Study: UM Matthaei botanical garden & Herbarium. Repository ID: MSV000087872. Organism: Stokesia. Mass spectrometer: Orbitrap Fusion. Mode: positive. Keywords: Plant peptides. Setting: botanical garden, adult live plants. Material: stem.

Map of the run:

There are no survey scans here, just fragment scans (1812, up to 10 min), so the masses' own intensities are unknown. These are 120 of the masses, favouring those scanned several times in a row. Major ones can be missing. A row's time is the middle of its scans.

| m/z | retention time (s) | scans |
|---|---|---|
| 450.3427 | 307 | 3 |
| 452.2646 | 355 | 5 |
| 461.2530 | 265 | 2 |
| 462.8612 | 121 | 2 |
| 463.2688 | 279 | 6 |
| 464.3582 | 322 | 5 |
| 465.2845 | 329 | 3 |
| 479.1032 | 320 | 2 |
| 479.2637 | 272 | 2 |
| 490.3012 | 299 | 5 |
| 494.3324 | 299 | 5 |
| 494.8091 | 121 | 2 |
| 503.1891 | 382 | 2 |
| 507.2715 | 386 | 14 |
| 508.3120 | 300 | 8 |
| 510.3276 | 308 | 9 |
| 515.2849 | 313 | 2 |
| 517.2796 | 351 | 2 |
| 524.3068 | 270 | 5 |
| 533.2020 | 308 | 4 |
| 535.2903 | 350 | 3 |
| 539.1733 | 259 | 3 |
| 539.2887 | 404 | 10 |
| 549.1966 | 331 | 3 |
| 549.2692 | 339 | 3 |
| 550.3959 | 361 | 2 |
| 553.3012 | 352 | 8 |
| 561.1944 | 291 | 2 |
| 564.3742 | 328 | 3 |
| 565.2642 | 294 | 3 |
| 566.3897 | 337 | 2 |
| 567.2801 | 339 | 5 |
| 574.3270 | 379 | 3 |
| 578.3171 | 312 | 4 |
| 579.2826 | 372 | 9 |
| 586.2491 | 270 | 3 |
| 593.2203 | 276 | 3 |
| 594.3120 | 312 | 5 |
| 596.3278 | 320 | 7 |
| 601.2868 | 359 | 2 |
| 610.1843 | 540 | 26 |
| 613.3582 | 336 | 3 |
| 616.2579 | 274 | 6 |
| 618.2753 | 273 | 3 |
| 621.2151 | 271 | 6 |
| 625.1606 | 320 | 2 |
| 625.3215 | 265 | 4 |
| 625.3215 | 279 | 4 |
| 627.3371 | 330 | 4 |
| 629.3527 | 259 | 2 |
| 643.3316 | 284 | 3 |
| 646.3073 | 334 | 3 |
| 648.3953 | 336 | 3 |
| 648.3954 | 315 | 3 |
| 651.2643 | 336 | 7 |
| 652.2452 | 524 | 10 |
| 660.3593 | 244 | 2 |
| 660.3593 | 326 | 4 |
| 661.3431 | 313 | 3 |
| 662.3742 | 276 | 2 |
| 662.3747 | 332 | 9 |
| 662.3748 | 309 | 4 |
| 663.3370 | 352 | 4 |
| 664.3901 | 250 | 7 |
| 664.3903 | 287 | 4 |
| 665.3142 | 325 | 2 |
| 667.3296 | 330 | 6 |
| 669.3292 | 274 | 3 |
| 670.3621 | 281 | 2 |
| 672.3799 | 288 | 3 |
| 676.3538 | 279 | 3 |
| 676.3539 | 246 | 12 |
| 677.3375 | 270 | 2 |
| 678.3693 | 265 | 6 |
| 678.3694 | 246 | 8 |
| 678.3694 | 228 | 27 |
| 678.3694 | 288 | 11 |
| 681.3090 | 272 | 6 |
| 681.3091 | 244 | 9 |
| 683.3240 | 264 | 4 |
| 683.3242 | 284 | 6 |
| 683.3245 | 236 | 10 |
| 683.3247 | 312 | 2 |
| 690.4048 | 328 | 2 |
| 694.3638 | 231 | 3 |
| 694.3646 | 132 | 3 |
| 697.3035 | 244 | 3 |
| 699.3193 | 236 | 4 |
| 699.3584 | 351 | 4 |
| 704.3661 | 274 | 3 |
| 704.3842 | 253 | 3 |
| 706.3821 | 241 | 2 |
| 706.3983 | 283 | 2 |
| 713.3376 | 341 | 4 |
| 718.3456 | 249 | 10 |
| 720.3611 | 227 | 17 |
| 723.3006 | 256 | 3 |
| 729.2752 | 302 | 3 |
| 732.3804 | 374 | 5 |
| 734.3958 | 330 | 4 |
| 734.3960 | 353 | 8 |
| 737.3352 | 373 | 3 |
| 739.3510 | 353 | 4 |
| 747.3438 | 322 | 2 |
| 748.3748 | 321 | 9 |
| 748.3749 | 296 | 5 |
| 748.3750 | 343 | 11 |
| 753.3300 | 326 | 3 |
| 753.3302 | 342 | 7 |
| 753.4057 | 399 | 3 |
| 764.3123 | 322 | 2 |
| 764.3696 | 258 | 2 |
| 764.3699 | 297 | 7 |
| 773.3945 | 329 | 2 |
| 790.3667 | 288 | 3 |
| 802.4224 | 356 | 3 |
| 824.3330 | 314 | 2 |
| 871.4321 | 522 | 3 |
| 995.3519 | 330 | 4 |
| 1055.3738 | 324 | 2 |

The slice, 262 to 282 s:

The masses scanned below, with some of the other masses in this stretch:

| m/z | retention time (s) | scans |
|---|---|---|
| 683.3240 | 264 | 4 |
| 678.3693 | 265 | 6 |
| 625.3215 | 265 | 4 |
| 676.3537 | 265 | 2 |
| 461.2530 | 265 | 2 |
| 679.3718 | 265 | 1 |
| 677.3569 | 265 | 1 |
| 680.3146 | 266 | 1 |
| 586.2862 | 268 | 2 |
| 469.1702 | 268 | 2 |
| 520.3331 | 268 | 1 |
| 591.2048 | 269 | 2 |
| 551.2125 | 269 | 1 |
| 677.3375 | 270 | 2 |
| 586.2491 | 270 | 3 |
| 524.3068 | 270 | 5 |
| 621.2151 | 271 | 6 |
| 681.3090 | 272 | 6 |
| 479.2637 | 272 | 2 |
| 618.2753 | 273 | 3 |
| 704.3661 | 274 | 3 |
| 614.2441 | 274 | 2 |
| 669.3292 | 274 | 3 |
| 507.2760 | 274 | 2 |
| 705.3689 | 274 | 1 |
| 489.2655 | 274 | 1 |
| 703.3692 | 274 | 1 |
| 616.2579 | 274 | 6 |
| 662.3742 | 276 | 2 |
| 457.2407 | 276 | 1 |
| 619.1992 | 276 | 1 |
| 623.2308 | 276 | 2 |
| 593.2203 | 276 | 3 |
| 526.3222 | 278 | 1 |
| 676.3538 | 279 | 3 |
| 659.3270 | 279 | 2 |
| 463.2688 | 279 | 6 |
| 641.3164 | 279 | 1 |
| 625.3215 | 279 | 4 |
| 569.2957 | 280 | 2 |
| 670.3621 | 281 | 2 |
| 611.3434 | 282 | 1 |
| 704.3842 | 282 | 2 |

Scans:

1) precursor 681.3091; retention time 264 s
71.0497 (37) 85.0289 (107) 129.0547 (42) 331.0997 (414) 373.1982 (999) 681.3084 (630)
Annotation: Ion C32H50NaO14+, likely [M+Na]+ of C32H50O14; structure open. Class: Prenol lipids.
Peak assignments:
  m/z 85.0289 C4H5O2+
  m/z 129.0547 C6H9O3+
  m/z 331.0997 C12H20NaO9+
  m/z 373.1982 C20H30NaO5+
  m/z 681.3084 C32H50NaO14+ (precursor)

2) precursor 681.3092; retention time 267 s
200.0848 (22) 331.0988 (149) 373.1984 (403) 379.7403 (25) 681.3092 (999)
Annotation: The ion is C32H50NaO14+. Class: Prenol lipids.
Peak assignments:
  m/z 331.0988 C12H20NaO9+
  m/z 373.1984 C20H30NaO5+
  m/z 681.3092 C32H50NaO14+ (precursor)

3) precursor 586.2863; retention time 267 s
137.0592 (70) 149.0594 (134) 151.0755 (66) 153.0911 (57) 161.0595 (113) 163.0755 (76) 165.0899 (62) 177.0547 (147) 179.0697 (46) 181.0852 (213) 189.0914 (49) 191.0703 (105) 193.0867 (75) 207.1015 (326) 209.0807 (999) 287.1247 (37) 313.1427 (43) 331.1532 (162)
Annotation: Ion C28H44NO12+, likely [M+NH4]+ of C28H40O12; structure open.
Peak assignments:
  m/z 137.0592 C8H9O2+
  m/z 149.0594 C9H9O2+
  m/z 151.0755 C9H11O2+
  m/z 153.0911 C9H13O2+
  m/z 161.0595 C10H9O2+
  m/z 163.0755 C10H11O2+
  m/z 177.0547 C10H9O3+
  m/z 179.0697 C10H11O3+
  m/z 181.0852 C10H13O3+
  m/z 189.0914 C12H13O2+
  m/z 191.0703 C11H11O3+
  m/z 193.0867 C11H13O3+
  m/z 207.1015 C12H15O3+
  m/z 209.0807 C11H13O4+
  m/z 313.1427 C19H21O4+
  m/z 331.1532 C19H23O5+

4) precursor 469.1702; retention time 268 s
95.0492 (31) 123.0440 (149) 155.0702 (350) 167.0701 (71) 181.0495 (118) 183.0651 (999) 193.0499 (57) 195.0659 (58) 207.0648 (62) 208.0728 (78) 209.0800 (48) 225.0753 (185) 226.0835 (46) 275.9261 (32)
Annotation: Ion C22H29O11+, likely [M+H]+ of C22H28O11; structure open.
Peak assignments:
  m/z 123.0440 C7H7O2+
  m/z 155.0702 C8H11O3+
  m/z 167.0701 C9H11O3+
  m/z 181.0495 C9H9O4+
  m/z 183.0651 C9H11O4+
  m/z 193.0499 C10H9O4+
  m/z 195.0659 C10H11O4+
  m/z 207.0648 C11H11O4+
  m/z 209.0800 C11H13O4+
  m/z 225.0753 C11H13O5+
Ranked candidates for C22H28O11 [M+H]+:
  COc1cc(C(=O)C(CO)Oc2c(OC)cc(C(O)C(O)CO)cc2OC)cc(OC)c1O (in silico): 13%
  not listed: 87%

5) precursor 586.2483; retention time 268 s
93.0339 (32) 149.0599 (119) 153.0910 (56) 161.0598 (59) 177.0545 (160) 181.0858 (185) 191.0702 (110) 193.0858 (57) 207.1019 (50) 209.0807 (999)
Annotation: Tentatively Citrusin B, COc1cc(C(O)C(CO)Oc2c(OC)cc(C=CCO)cc2OC)ccc1OC1OC(CO)C(O)C(O)C1O or a related isomer (C27H36O13, [M+NH4]+).
Peak assignments:
  m/z 149.0599 C9H9O2+
  m/z 153.0910 C9H13O2+
  m/z 161.0598 C10H9O2+
  m/z 177.0545 C10H9O3+
  m/z 181.0858 C10H13O3+
  m/z 191.0702 C11H11O3+
  m/z 193.0858 C11H13O3+
  m/z 207.1019 C12H15O3+
  m/z 209.0807 C11H13O4+
Ranked candidates for C27H36O13 [M+NH4]+:
  Citrusin B, COc1cc(C(O)C(CO)Oc2c(OC)cc(C=CCO)cc2OC)ccc1OC1OC(CO)C(O)C(O)C1O: 30%
  Guaiacylglycerol beta-sinapyl ether 7-O-glucoside, COc1cc(C(OC2OC(CO)C(O)C(O)C2O)C(CO)Oc2c(OC)cc(C=CCO)cc2OC)ccc1O: 11%
  COc1cc(C(O)C(CO)Oc2c(OC)cc(C=CCOC3OC(CO)C(O)C(O)C3O)cc2OC)ccc1O: 3%
  not listed: 56%

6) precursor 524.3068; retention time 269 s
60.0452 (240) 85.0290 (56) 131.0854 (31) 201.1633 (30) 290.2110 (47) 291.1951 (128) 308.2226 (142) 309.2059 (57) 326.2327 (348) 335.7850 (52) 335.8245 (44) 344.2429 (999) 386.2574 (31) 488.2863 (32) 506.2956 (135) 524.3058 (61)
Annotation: Ion C24H46NO11+, likely [M+H]+ of C24H45NO11; structure open. Class: Fatty Acyls.
Peak assignments:
  m/z 60.0452 C2H6NO+
  m/z 85.0290 C4H5O2+
  m/z 326.2327 C18H32NO4+ (loss of C6H14O7)
  m/z 344.2429 C18H34NO5+ (loss of C6H12O6)
  m/z 506.2956 C24H44NO10+ (loss of H2O)
  m/z 524.3058 C24H46NO11+ (precursor)

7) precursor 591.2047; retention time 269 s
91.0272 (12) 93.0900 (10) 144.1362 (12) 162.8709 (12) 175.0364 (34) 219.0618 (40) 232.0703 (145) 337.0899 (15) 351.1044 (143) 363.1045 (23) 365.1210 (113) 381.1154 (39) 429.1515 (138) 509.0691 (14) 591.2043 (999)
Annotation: Elutes with scan 5, and together they fit one molecule, C27H36O13, as [M+NH4]+ there and [M+Na]+ here. Tentatively Citrusin B, COc1cc(C(O)C(CO)Oc2c(OC)cc(C=CCO)cc2OC)ccc1OC1OC(CO)C(O)C(O)C1O or a related isomer (C27H36O13, [M+Na]+). Class: Lignan glycosides.
Peak assignments:
  m/z 175.0364 C8H8NaO3+
  m/z 232.0703 C11H13NaO4+•
  m/z 337.0899 C14H18NaO8+
  m/z 351.1044 C15H20NaO8+
  m/z 363.1045 C16H20NaO8+
  m/z 365.1210 C16H22NaO8+
  m/z 381.1154 C16H22NaO9+
  m/z 429.1515 C21H26NaO8+ (loss of C6H10O5)
  m/z 591.2043 C27H36NaO13+ (precursor)

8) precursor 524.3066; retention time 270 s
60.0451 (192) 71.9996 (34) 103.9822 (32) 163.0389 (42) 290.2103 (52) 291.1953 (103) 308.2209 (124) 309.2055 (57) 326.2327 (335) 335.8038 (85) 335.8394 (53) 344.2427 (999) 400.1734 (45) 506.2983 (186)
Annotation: Ion C24H46NO11+, likely [M+H]+ of C24H45NO11; structure open. Class: Fatty Acyls.
Peak assignments:
  m/z 60.0451 C2H6NO+
  m/z 163.0389 C9H7O3+
  m/z 326.2327 C18H32NO4+ (loss of C6H14O7)
  m/z 344.2427 C18H34NO5+ (loss of C6H12O6)
  m/z 506.2983 C24H44NO10+ (loss of H2O)

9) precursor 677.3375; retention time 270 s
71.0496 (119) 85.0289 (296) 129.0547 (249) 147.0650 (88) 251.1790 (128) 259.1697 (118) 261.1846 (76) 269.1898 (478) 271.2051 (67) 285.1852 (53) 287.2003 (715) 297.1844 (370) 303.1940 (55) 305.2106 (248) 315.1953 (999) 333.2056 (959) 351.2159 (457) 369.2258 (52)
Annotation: Ion C32H53O15+, likely [M+H]+ of C32H52O15; structure open. Class: Prenol lipids.
Peak assignments:
  m/z 71.0496 C4H7O+
  m/z 85.0289 C4H5O2+
  m/z 129.0547 C6H9O3+
  m/z 147.0650 C6H11O4+
  m/z 251.1790 C19H23+
  m/z 259.1697 C17H23O2+
  m/z 261.1846 C17H25O2+
  m/z 269.1898 C19H25O+
  m/z 271.2051 C19H27O+
  m/z 285.1852 C19H25O2+
  m/z 287.2003 C19H27O2+
  m/z 297.1844 C20H25O2+
  m/z 305.2106 C19H29O3+
  m/z 315.1953 C20H27O3+
  m/z 333.2056 C20H29O4+
  m/z 351.2159 C20H31O5+
  m/z 369.2258 C20H33O6+

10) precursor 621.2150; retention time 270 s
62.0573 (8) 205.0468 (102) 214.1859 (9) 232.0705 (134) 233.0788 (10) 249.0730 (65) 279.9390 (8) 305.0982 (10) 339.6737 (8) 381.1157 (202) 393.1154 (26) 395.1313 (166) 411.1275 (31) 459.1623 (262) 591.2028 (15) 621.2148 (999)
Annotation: Ion C28H38NaO14+, likely [M+Na]+ of C28H38O14; structure open. Class: Lignan glycosides.
Peak assignments:
  m/z 205.0468 C9H10NaO4+
  m/z 232.0705 C11H13NaO4+•
  m/z 249.0730 C11H14NaO5+
  m/z 381.1157 C16H22NaO9+
  m/z 393.1154 C17H22NaO9+
  m/z 395.1313 C17H24NaO9+
  m/z 459.1623 C22H28NaO9+ (loss of C6H10O5)
  m/z 591.2028 C27H36NaO13+ (loss of CH2O)
  m/z 621.2148 C28H38NaO14+ (precursor)
Ranked candidates for C28H38O14 [M+Na]+:
  COc1cc(C=CCO)cc(OC)c1OC(CO)C(O)c1cc(OC)c(OC2OC(CO)C(O)C(O)C2O)c(OC)c1: 44%
  COc1cc(C(O)C(COC2OC(CO)C(O)C(O)C2O)Oc2c(OC)cc(CC=CO)cc2OC)cc(OC)c1O: 4%
  COc1cc(OC(CO)C(O)c2cc(OC)c(OC3OC(CO)C(O)C(O)C3O)c(OC)c2)c(OC)cc1C=CCO: 4%
  not listed: 48%

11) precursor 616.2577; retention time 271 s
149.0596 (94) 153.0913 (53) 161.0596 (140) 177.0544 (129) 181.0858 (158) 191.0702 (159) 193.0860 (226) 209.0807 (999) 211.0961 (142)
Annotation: Comes out with scan 10, and together they fit one molecule, C28H38O14, as [M+Na]+ there and [M+NH4]+ here. Tentatively COc1cc(C=CCO)cc(OC)c1OC(CO)C(O)c1cc(OC)c(OC2OC(CO)C(O)C(O)C2O)c(OC)c1 or a related isomer (C28H38O14, [M+NH4]+). Class: Lignan glycosides.
Peak assignments:
  m/z 149.0596 C9H9O2+
  m/z 153.0913 C9H13O2+
  m/z 161.0596 C10H9O2+
  m/z 177.0544 C10H9O3+
  m/z 181.0858 C10H13O3+
  m/z 191.0702 C11H11O3+
  m/z 193.0860 C11H13O3+
  m/z 209.0807 C11H13O4+
  m/z 211.0961 C11H15O4+
Ranked candidates for C28H38O14 [M+NH4]+:
  COc1cc(C=CCO)cc(OC)c1OC(CO)C(O)c1cc(OC)c(OC2OC(CO)C(O)C(O)C2O)c(OC)c1: 11%
  COc1cc(C(O)C(COC2OC(CO)C(O)C(O)C2O)Oc2c(OC)cc(C=CCO)cc2OC)cc(OC)c1O: 9%
  COc1cc(C(O)C(CO)Oc2c(OC)cc(C=CCOC3OC(CO)C(O)C(O)C3O)cc2OC)cc(OC)c1O: 4%
  COc1cc(C(O)C(COC2C(O)OC(CO)C(O)C2O)Oc2c(OC)cc(C=CCO)cc2OC)cc(OC)c1O: 3%
  not listed: 73%

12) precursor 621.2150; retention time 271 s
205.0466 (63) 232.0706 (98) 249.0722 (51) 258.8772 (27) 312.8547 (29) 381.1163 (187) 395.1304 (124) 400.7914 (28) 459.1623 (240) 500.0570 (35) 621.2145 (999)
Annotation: Comes out with scan 11, and the two masses fit one molecule, C28H38O14, as [M+NH4]+ there and [M+Na]+ here. That would make the ion C28H38NaO14+.
Peak assignments:
  m/z 205.0466 C9H10NaO4+
  m/z 232.0706 C11H13NaO4+•
  m/z 381.1163 C16H22NaO9+
  m/z 395.1304 C17H24NaO9+
  m/z 459.1623 C22H28NaO9+ (loss of C6H10O5)
  m/z 621.2145 C28H38NaO14+ (precursor)
Ranked candidates for C28H38O14 [M+Na]+:
  COc1cc(C=CCO)cc(OC)c1OC(CO)C(O)c1cc(OC)c(OC2OC(CO)C(O)C(O)C2O)c(OC)c1: 44%
  COc1cc(C(O)C(COC2OC(CO)C(O)C(O)C2O)Oc2c(OC)cc(CC=CO)cc2OC)cc(OC)c1O: 4%
  COc1cc(OC(CO)C(O)c2cc(OC)c(OC3OC(CO)C(O)C(O)C3O)c(OC)c2)c(OC)cc1C=CCO: 4%
  not listed: 48%

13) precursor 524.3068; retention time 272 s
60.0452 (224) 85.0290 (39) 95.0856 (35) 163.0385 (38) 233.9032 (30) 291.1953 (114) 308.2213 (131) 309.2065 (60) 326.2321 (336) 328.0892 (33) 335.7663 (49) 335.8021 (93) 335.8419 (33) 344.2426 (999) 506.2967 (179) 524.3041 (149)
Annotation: Ion C24H46NO11+, likely [M+H]+ of C24H45NO11; structure open. Class: Fatty Acyls.
Peak assignments:
  m/z 60.0452 C2H6NO+
  m/z 326.2321 C18H32NO4+ (loss of C6H14O7)
  m/z 344.2426 C18H34NO5+ (loss of C6H12O6)
  m/z 506.2967 C24H44NO10+ (loss of H2O)
  m/z 524.3041 C24H46NO11+ (precursor)

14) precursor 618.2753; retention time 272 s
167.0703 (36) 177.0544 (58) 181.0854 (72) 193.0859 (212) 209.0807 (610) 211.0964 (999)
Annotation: Ion C28H44NO14+, likely [M+NH4]+ of C28H40O14; structure open. Class: Lignan glycosides.
Peak assignments:
  m/z 177.0544 C10H9O3+
  m/z 181.0854 C10H13O3+
  m/z 193.0859 C11H13O3+
  m/z 209.0807 C11H13O4+
  m/z 211.0964 C11H15O4+
Ranked candidates for C28H40O14 [M+NH4]+:
  COc1cc(C(OC2OC(CO)C(O)C(O)C2O)C(CO)Oc2c(OC)cc(CCCO)cc2OC)cc(OC)c1O (in silico): 6%
  COc1cc(CCCO)cc(OC)c1OC(CO)C(O)c1cc(OC)c(OC2OC(CO)C(O)C(O)C2O)c(OC)c1 (in silico): 4%
  COc1cc(C(O)C(COC2OC(CO)C(O)C(O)C2O)Oc2c(OC)cc(CCCO)cc2OC)cc(OC)c1O (in silico): 3%
  not listed: 87%

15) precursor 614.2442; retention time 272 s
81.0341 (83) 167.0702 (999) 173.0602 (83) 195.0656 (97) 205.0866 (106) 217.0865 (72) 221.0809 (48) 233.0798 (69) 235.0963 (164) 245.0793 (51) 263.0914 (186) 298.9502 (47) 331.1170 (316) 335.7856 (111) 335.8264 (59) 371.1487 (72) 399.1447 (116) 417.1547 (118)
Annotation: Ion C28H40NO14+, likely [M+NH4]+ of C28H36O14; structure open. Class: Lignan glycosides.
Peak assignments:
  m/z 81.0341 C5H5O+
  m/z 167.0702 C9H11O3+
  m/z 173.0602 C11H9O2+
  m/z 195.0656 C10H11O4+
  m/z 205.0866 C12H13O3+
  m/z 217.0865 C13H13O3+
  m/z 221.0809 C12H13O4+
  m/z 235.0963 C13H15O4+
  m/z 263.0914 C14H15O5+
  m/z 331.1170 C18H19O6+
  m/z 371.1487 C21H23O6+
  m/z 417.1547 C22H25O8+ (loss of C6H15NO6)

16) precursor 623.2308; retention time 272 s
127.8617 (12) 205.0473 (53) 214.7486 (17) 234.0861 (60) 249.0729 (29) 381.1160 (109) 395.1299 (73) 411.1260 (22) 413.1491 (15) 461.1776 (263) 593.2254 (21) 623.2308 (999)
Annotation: Appears at about the same time as scan 14, and the two masses fit one molecule, C28H40O14, as [M+NH4]+ there and [M+Na]+ here. That would make the ion C28H40NaO14+.
Peak assignments:
  m/z 205.0473 C9H10NaO4+
  m/z 234.0861 C11H15NaO4+•
  m/z 249.0729 C11H14NaO5+
  m/z 381.1160 C16H22NaO9+
  m/z 395.1299 C17H24NaO9+
  m/z 411.1260 C17H24NaO10+
  m/z 461.1776 C22H30NaO9+ (loss of C6H10O5)
  m/z 623.2308 C28H40NaO14+ (precursor)
Ranked candidates for C28H40O14 [M+Na]+:
  COc1cc(CCCO)cc(OC)c1OC(CO)C(O)c1cc(OC)c(OC2OC(CO)C(O)C(O)C2O)c(OC)c1 (in silico): 16%
  not listed: 84%

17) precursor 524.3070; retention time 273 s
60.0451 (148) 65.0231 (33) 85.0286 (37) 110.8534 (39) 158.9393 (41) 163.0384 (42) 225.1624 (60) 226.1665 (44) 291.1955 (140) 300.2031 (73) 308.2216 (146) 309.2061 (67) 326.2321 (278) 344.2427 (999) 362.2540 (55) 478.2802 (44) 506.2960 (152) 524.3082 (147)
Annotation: Ion C24H46NO11+, likely [M+H]+ of C24H45NO11; structure open. Class: Fatty Acyls.
Peak assignments:
  m/z 60.0451 C2H6NO+
  m/z 163.0384 C9H7O3+
  m/z 326.2321 C18H32NO4+ (loss of C6H14O7)
  m/z 344.2427 C18H34NO5+ (loss of C6H12O6)
  m/z 362.2540 C18H36NO6+ (loss of C6H10O5)
  m/z 506.2960 C24H44NO10+ (loss of H2O)
  m/z 524.3082 C24H46NO11+ (precursor)

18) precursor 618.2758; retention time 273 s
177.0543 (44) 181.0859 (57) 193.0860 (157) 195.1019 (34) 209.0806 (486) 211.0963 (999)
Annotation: Ion C28H44NO14+, likely [M+NH4]+ of C28H40O14; structure open. Class: Lignan glycosides.
Peak assignments:
  m/z 177.0543 C10H9O3+
  m/z 181.0859 C10H13O3+
  m/z 193.0860 C11H13O3+
  m/z 209.0806 C11H13O4+
  m/z 211.0963 C11H15O4+
Ranked candidates for C28H40O14 [M+NH4]+:
  COc1cc(C(OC2OC(CO)C(O)C(O)C2O)C(CO)Oc2c(OC)cc(CCCO)cc2OC)cc(OC)c1O (in silico): 6%
  COc1cc(CCCO)cc(OC)c1OC(CO)C(O)c1cc(OC)c(OC2OC(CO)C(O)C(O)C2O)c(OC)c1 (in silico): 4%
  COc1cc(C(O)C(COC2OC(CO)C(O)C(O)C2O)Oc2c(OC)cc(CCCO)cc2OC)cc(OC)c1O (in silico): 3%
  not listed: 87%

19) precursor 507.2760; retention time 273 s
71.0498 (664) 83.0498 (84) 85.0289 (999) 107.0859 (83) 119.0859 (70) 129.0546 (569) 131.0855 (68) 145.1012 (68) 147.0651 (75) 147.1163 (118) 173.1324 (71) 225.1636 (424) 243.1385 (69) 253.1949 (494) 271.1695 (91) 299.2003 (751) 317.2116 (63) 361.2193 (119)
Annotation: Formula candidates: C31H39O6+, score 0.57; C28H43O6S+, score 0.11. Assuming C31H39O6+: fragments: 317.2116 C20H29O3+, 299.2003 C20H27O2+, 271.1695 C18H23O2+, 253.1949 C19H25+, 243.1385 C16H19O2+, 225.1636 C17H21+, 173.1324 C13H17+, 147.1163 C11H15+, 147.0651 C6H11O4+, 145.1012 C11H13+, 131.0855 C10H11+, 129.0546 C6H9O3+, 119.0859 C9H11+, 107.0859 C8H11+, 85.0289 C4H5O2+, 83.0498 C5H7O+, 71.0498 C4H7O+. Precursor loses C6H10O4 to 361.2193.

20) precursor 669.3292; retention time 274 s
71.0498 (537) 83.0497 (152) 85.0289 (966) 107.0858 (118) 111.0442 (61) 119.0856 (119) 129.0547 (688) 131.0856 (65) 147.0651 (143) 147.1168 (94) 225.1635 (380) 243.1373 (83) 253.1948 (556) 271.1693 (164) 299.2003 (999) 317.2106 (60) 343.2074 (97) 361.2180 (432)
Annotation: Formula candidates: C37H49O11+, score 0.22. Small ions: 147.1168 C11H15+, 131.0856 C10H11+, 119.0856 C9H11+, 111.0442 C6H7O2+, 107.0858 C8H11+, 85.0289 C4H5O2+, 83.0497 C5H7O+, 71.0498 C4H7O+.

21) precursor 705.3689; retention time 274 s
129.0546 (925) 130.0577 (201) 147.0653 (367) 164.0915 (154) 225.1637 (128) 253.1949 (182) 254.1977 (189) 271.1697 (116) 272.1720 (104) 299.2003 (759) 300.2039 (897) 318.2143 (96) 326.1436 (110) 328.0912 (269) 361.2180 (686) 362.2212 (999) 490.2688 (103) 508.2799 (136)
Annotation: Unknown.

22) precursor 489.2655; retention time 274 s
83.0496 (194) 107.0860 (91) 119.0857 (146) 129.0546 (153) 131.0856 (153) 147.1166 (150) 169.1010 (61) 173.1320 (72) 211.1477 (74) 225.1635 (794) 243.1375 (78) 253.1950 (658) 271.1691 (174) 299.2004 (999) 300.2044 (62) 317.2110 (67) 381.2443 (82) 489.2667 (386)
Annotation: Formula candidates: C31H37O5+, score 0.40; C28H41O5S+, score 0.13. Small ions: 173.1320 C13H17+, 169.1010 C13H13+, 147.1166 C11H15+, 131.0856 C10H11+, 119.0857 C9H11+, 107.0860 C8H11+, 83.0496 C5H7O+.

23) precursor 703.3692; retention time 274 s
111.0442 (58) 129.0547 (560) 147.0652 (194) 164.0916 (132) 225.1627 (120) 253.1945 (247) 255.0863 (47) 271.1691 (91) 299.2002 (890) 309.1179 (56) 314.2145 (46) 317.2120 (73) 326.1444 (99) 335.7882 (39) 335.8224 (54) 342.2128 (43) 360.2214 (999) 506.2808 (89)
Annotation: Best ion formula, uncertain: C36H56NaO12+. This ion alone may not settle the call.
Peak assignments:
  m/z 111.0442 C6H7O2+
  m/z 129.0547 C6H9O3+
  m/z 147.0652 C6H11O4+
  m/z 253.1945 C19H25+
  m/z 255.0863 C12H15O6+
  m/z 271.1691 C18H23O2+
  m/z 299.2002 C20H27O2+
  m/z 309.1179 C12H21O9+
  m/z 317.2120 C20H29O3+

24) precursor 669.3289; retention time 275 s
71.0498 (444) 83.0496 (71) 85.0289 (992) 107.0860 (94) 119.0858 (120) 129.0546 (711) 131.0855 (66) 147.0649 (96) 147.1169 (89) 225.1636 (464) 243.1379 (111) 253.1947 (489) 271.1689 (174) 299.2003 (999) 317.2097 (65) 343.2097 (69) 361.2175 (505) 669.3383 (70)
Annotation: Formula candidates: C37H49O11+, score 0.39. Small ions: 147.1169 C11H15+, 131.0855 C10H11+, 119.0858 C9H11+, 107.0860 C8H11+, 85.0289 C4H5O2+, 83.0496 C5H7O+, 71.0498 C4H7O+.

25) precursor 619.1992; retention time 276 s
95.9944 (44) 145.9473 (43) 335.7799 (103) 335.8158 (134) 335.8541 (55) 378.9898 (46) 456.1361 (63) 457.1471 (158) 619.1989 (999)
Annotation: Comes out with scan 15, and together they fit one molecule, C28H36O14, as [M+NH4]+ there and [M+Na]+ here. The ion is then C28H36NaO14+.

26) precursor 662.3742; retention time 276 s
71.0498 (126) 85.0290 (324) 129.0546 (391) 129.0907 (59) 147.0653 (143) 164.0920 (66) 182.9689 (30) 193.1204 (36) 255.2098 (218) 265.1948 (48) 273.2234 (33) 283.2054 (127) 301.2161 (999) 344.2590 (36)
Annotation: Ion C32H56NO13+, likely [M+NH4]+ of C32H52O13; structure open. Class: Prenol lipids.
Peak assignments:
  m/z 71.0498 C4H7O+
  m/z 85.0290 C4H5O2+
  m/z 129.0546 C6H9O3+
  m/z 129.0907 C7H13O2+
  m/z 147.0653 C6H11O4+
  m/z 164.0920 C6H14NO4+
  m/z 255.2098 C19H27+
  m/z 265.1948 C20H25+
  m/z 283.2054 C20H27O+
  m/z 301.2161 C20H29O2+

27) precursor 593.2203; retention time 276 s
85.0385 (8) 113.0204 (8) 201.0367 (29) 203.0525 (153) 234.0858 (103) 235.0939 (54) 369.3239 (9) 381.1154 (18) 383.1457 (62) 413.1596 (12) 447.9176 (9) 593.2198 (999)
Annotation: Tentatively Rourinoside, COc1cc(C(OC2OC(CO)C(O)C(O)C2O)C(CO)Oc2c(OC)cc(CCCO)cc2OC)ccc1O or a related isomer (C27H38O13, [M+Na]+). Class: Lignan glycosides.
Peak assignments:
  m/z 113.0204 C3H6NaO3+
  m/z 201.0367 C6H10NaO6+
  m/z 203.0525 C6H12NaO6+
  m/z 234.0858 C11H15NaO4+•
  m/z 235.0939 C11H16NaO4+
  m/z 381.1154 C16H22NaO9+
  m/z 383.1457 C20H24NaO6+
  m/z 413.1596 C21H26NaO7+ (loss of C6H12O6)
  m/z 593.2198 C27H38NaO13+ (precursor)
Ranked candidates for C27H38O13 [M+Na]+:
  Rourinoside, COc1cc(C(OC2OC(CO)C(O)C(O)C2O)C(CO)Oc2c(OC)cc(CCCO)cc2OC)ccc1O: 42%
  not listed: 58%

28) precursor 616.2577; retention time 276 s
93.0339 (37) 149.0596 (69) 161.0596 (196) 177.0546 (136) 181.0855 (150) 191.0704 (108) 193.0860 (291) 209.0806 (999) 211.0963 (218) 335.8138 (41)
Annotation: Elutes with scan 10, and the two masses fit one molecule, C28H38O14, as [M+Na]+ there and [M+NH4]+ here. Tentatively COc1cc(C=CCO)cc(OC)c1OC(CO)C(O)c1cc(OC)c(OC2OC(CO)C(O)C(O)C2O)c(OC)c1 or a related isomer (C28H38O14, [M+NH4]+). Class: Lignan glycosides.
Peak assignments:
  m/z 149.0596 C9H9O2+
  m/z 161.0596 C10H9O2+
  m/z 177.0546 C10H9O3+
  m/z 181.0855 C10H13O3+
  m/z 191.0704 C11H11O3+
  m/z 193.0860 C11H13O3+
  m/z 209.0806 C11H13O4+
  m/z 211.0963 C11H15O4+
Ranked candidates for C28H38O14 [M+NH4]+:
  COc1cc(C=CCO)cc(OC)c1OC(CO)C(O)c1cc(OC)c(OC2OC(CO)C(O)C(O)C2O)c(OC)c1: 11%
  COc1cc(C(O)C(COC2OC(CO)C(O)C(O)C2O)Oc2c(OC)cc(C=CCO)cc2OC)cc(OC)c1O: 9%
  COc1cc(C(O)C(CO)Oc2c(OC)cc(C=CCOC3OC(CO)C(O)C(O)C3O)cc2OC)cc(OC)c1O: 4%
  COc1cc(C(O)C(COC2C(O)OC(CO)C(O)C2O)Oc2c(OC)cc(C=CCO)cc2OC)cc(OC)c1O: 3%
  not listed: 73%

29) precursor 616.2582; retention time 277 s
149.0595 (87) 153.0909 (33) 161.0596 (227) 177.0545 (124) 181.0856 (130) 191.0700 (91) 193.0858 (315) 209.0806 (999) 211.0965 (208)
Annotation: Elutes with scan 10, and the two masses fit one molecule, C28H38O14, as [M+Na]+ there and [M+NH4]+ here. Tentatively COc1cc(C=CCO)cc(OC)c1OC(CO)C(O)c1cc(OC)c(OC2OC(CO)C(O)C(O)C2O)c(OC)c1 or a related isomer (C28H38O14, [M+NH4]+). Class: Lignan glycosides.
Peak assignments:
  m/z 149.0595 C9H9O2+
  m/z 161.0596 C10H9O2+
  m/z 177.0545 C10H9O3+
  m/z 181.0856 C10H13O3+
  m/z 191.0700 C11H11O3+
  m/z 193.0858 C11H13O3+
  m/z 209.0806 C11H13O4+
  m/z 211.0965 C11H15O4+
Ranked candidates for C28H38O14 [M+NH4]+:
  COc1cc(C=CCO)cc(OC)c1OC(CO)C(O)c1cc(OC)c(OC2OC(CO)C(O)C(O)C2O)c(OC)c1: 11%
  COc1cc(C(O)C(COC2OC(CO)C(O)C(O)C2O)Oc2c(OC)cc(C=CCO)cc2OC)cc(OC)c1O: 9%
  COc1cc(C(O)C(CO)Oc2c(OC)cc(C=CCOC3OC(CO)C(O)C(O)C3O)cc2OC)cc(OC)c1O: 4%
  COc1cc(C(O)C(COC2C(O)OC(CO)C(O)C2O)Oc2c(OC)cc(C=CCO)cc2OC)cc(OC)c1O: 3%
  not listed: 73%

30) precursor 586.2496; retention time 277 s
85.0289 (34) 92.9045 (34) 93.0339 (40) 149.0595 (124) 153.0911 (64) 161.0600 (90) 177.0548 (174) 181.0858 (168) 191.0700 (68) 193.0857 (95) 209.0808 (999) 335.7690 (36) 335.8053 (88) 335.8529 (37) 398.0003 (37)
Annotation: Tentatively Citrusin B, COc1cc(C(O)C(CO)Oc2c(OC)cc(C=CCO)cc2OC)ccc1OC1OC(CO)C(O)C(O)C1O or a related isomer (C27H36O13, [M+NH4]+).
Peak assignments:
  m/z 149.0595 C9H9O2+
  m/z 153.0911 C9H13O2+
  m/z 161.0600 C10H9O2+
  m/z 177.0548 C10H9O3+
  m/z 181.0858 C10H13O3+
  m/z 191.0700 C11H11O3+
  m/z 193.0857 C11H13O3+
  m/z 209.0808 C11H13O4+
Ranked candidates for C27H36O13 [M+NH4]+:
  Citrusin B, COc1cc(C(O)C(CO)Oc2c(OC)cc(C=CCO)cc2OC)ccc1OC1OC(CO)C(O)C(O)C1O: 30%
  Guaiacylglycerol beta-sinapyl ether 7-O-glucoside, COc1cc(C(OC2OC(CO)C(O)C(O)C2O)C(CO)Oc2c(OC)cc(C=CCO)cc2OC)ccc1O: 11%
  COc1cc(C(O)C(CO)Oc2c(OC)cc(C=CCOC3OC(CO)C(O)C(O)C3O)cc2OC)ccc1O: 3%
  not listed: 56%

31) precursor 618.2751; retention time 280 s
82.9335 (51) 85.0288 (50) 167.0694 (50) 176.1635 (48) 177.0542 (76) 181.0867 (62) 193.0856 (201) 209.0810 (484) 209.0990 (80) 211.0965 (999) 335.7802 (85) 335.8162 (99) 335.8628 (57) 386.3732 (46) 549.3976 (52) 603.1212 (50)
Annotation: Ion C28H44NO14+, likely [M+NH4]+ of C28H40O14; structure open. Class: Lignan glycosides.
Peak assignments:
  m/z 85.0288 C4H5O2+
  m/z 167.0694 C9H11O3+
  m/z 177.0542 C10H9O3+
  m/z 181.0867 C10H13O3+
  m/z 193.0856 C11H13O3+
  m/z 209.0810 C11H13O4+
  m/z 211.0965 C11H15O4+
Ranked candidates for C28H40O14 [M+NH4]+:
  COc1cc(C(OC2OC(CO)C(O)C(O)C2O)C(CO)Oc2c(OC)cc(CCCO)cc2OC)cc(OC)c1O (in silico): 6%
  COc1cc(CCCO)cc(OC)c1OC(CO)C(O)c1cc(OC)c(OC2OC(CO)C(O)C(O)C2O)c(OC)c1 (in silico): 4%
  COc1cc(C(O)C(COC2OC(CO)C(O)C(O)C2O)Oc2c(OC)cc(CCCO)cc2OC)cc(OC)c1O (in silico): 3%
  not listed: 87%

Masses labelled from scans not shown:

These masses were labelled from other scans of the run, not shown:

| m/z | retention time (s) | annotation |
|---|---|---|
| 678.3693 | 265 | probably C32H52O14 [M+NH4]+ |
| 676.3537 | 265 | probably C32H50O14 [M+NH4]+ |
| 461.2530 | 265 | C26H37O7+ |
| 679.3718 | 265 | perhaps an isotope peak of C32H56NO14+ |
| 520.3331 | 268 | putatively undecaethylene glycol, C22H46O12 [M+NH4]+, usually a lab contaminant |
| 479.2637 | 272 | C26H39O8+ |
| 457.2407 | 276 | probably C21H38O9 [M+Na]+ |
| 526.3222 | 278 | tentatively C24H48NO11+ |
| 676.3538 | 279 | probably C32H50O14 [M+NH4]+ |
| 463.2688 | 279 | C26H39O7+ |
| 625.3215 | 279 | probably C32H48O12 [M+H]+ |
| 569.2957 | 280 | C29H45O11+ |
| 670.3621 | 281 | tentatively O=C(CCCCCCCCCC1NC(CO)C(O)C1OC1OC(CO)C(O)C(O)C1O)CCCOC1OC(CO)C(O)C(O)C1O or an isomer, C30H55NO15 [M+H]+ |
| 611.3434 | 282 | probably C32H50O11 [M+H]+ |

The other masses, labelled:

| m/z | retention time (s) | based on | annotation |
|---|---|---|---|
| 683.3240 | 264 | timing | probably [M+Na]+ of the molecule that gives 678.3693 (C32H52O14) |
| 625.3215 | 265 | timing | probably [M+H-2H2O]+ of the molecule that gives 678.3693 (C32H52O14) |
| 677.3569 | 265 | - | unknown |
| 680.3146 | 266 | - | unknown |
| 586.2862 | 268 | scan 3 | probably C28H40O12 [M+NH4]+ |
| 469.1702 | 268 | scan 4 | probably C22H28O11 [M+H]+ |
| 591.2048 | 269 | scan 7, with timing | probably [M+Na]+ of the molecule that gives 586.2491 (tentatively Citrusin B or an isomer) |
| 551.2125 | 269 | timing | probably [M+H-H2O]+ of the molecule that gives 586.2491 (tentatively Citrusin B or an isomer) |
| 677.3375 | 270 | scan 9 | probably C32H52O15 [M+H]+ |
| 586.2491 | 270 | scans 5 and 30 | tentatively Citrusin B or an isomer, C27H36O13 [M+NH4]+ |
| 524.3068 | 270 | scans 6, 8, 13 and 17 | probably C24H45NO11 [M+H]+ |
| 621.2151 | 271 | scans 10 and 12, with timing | probably [M+Na]+ of the molecule that gives 616.2579 (C28H38O14) |
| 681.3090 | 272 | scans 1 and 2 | probably C32H50O14 [M+Na]+ |
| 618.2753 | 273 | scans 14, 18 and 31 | probably C28H40O14 [M+NH4]+ |
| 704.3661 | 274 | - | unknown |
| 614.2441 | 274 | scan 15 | probably C28H36O14 [M+NH4]+ |
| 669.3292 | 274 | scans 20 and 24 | unknown |
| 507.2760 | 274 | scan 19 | unknown |
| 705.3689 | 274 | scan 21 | unknown |
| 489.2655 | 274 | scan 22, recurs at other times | unknown (perhaps background, or a peak's tail) |
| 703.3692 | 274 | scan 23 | tentatively C36H56NaO12+ |
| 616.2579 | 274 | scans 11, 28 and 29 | tentatively COc1cc(C=CCO)cc(OC)c1OC(CO)C(O)c1cc(OC)c(OC2OC(CO)C(O)C(O)C2O)c(OC)c1 or an isomer, C28H38O14 [M+NH4]+ |
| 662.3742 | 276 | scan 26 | probably C32H52O13 [M+NH4]+ |
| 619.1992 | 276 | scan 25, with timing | probably [M+Na]+ of the molecule that gives 614.2441 (C28H36O14) |
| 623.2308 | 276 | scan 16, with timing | probably [M+Na]+ of the molecule that gives 618.2753 (C28H40O14) |
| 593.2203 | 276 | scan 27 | tentatively Rourinoside or an isomer, C27H38O13 [M+Na]+ |
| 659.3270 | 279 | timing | probably [M+H]+ of the molecule that gives 676.3538 (C32H50O14) |
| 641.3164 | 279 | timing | probably [M+H-H2O]+ of the molecule that gives 676.3538 (C32H50O14) |
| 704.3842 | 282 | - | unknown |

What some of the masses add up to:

- At 265 s, 3 masses probably come from one molecule, C32H52O14: 678.3693 [M+NH4]+, 683.3240 [M+Na]+ and 625.3215 [M+H-2H2O]+.
- At 270 s, 3 masses probably come from one molecule, tentatively Citrusin B or an isomer (C27H36O13): 586.2491 [M+NH4]+, 591.2048 [M+Na]+ and 551.2125 [M+H-H2O]+.
- At 273 s, 2 masses probably come from one molecule, C28H40O14: 618.2753 [M+NH4]+ and 623.2308 [M+Na]+.
- At 274 s, 2 masses probably come from one molecule, C28H36O14: 614.2441 [M+NH4]+ and 619.1992 [M+Na]+.
- At 274 s, 2 masses probably come from one molecule, tentatively COc1cc(C=CCO)cc(OC)c1OC(CO)C(O)c1cc(OC)c(OC2OC(CO)C(O)C(O)C2O)c(OC)c1 or an isomer (C28H38O14): 616.2579 [M+NH4]+ and 621.2151 [M+Na]+.
- At 279 s, 3 masses probably come from one molecule, C32H50O14: 676.3538 [M+NH4]+, 659.3270 [M+H]+ and 641.3164 [M+H-H2O]+.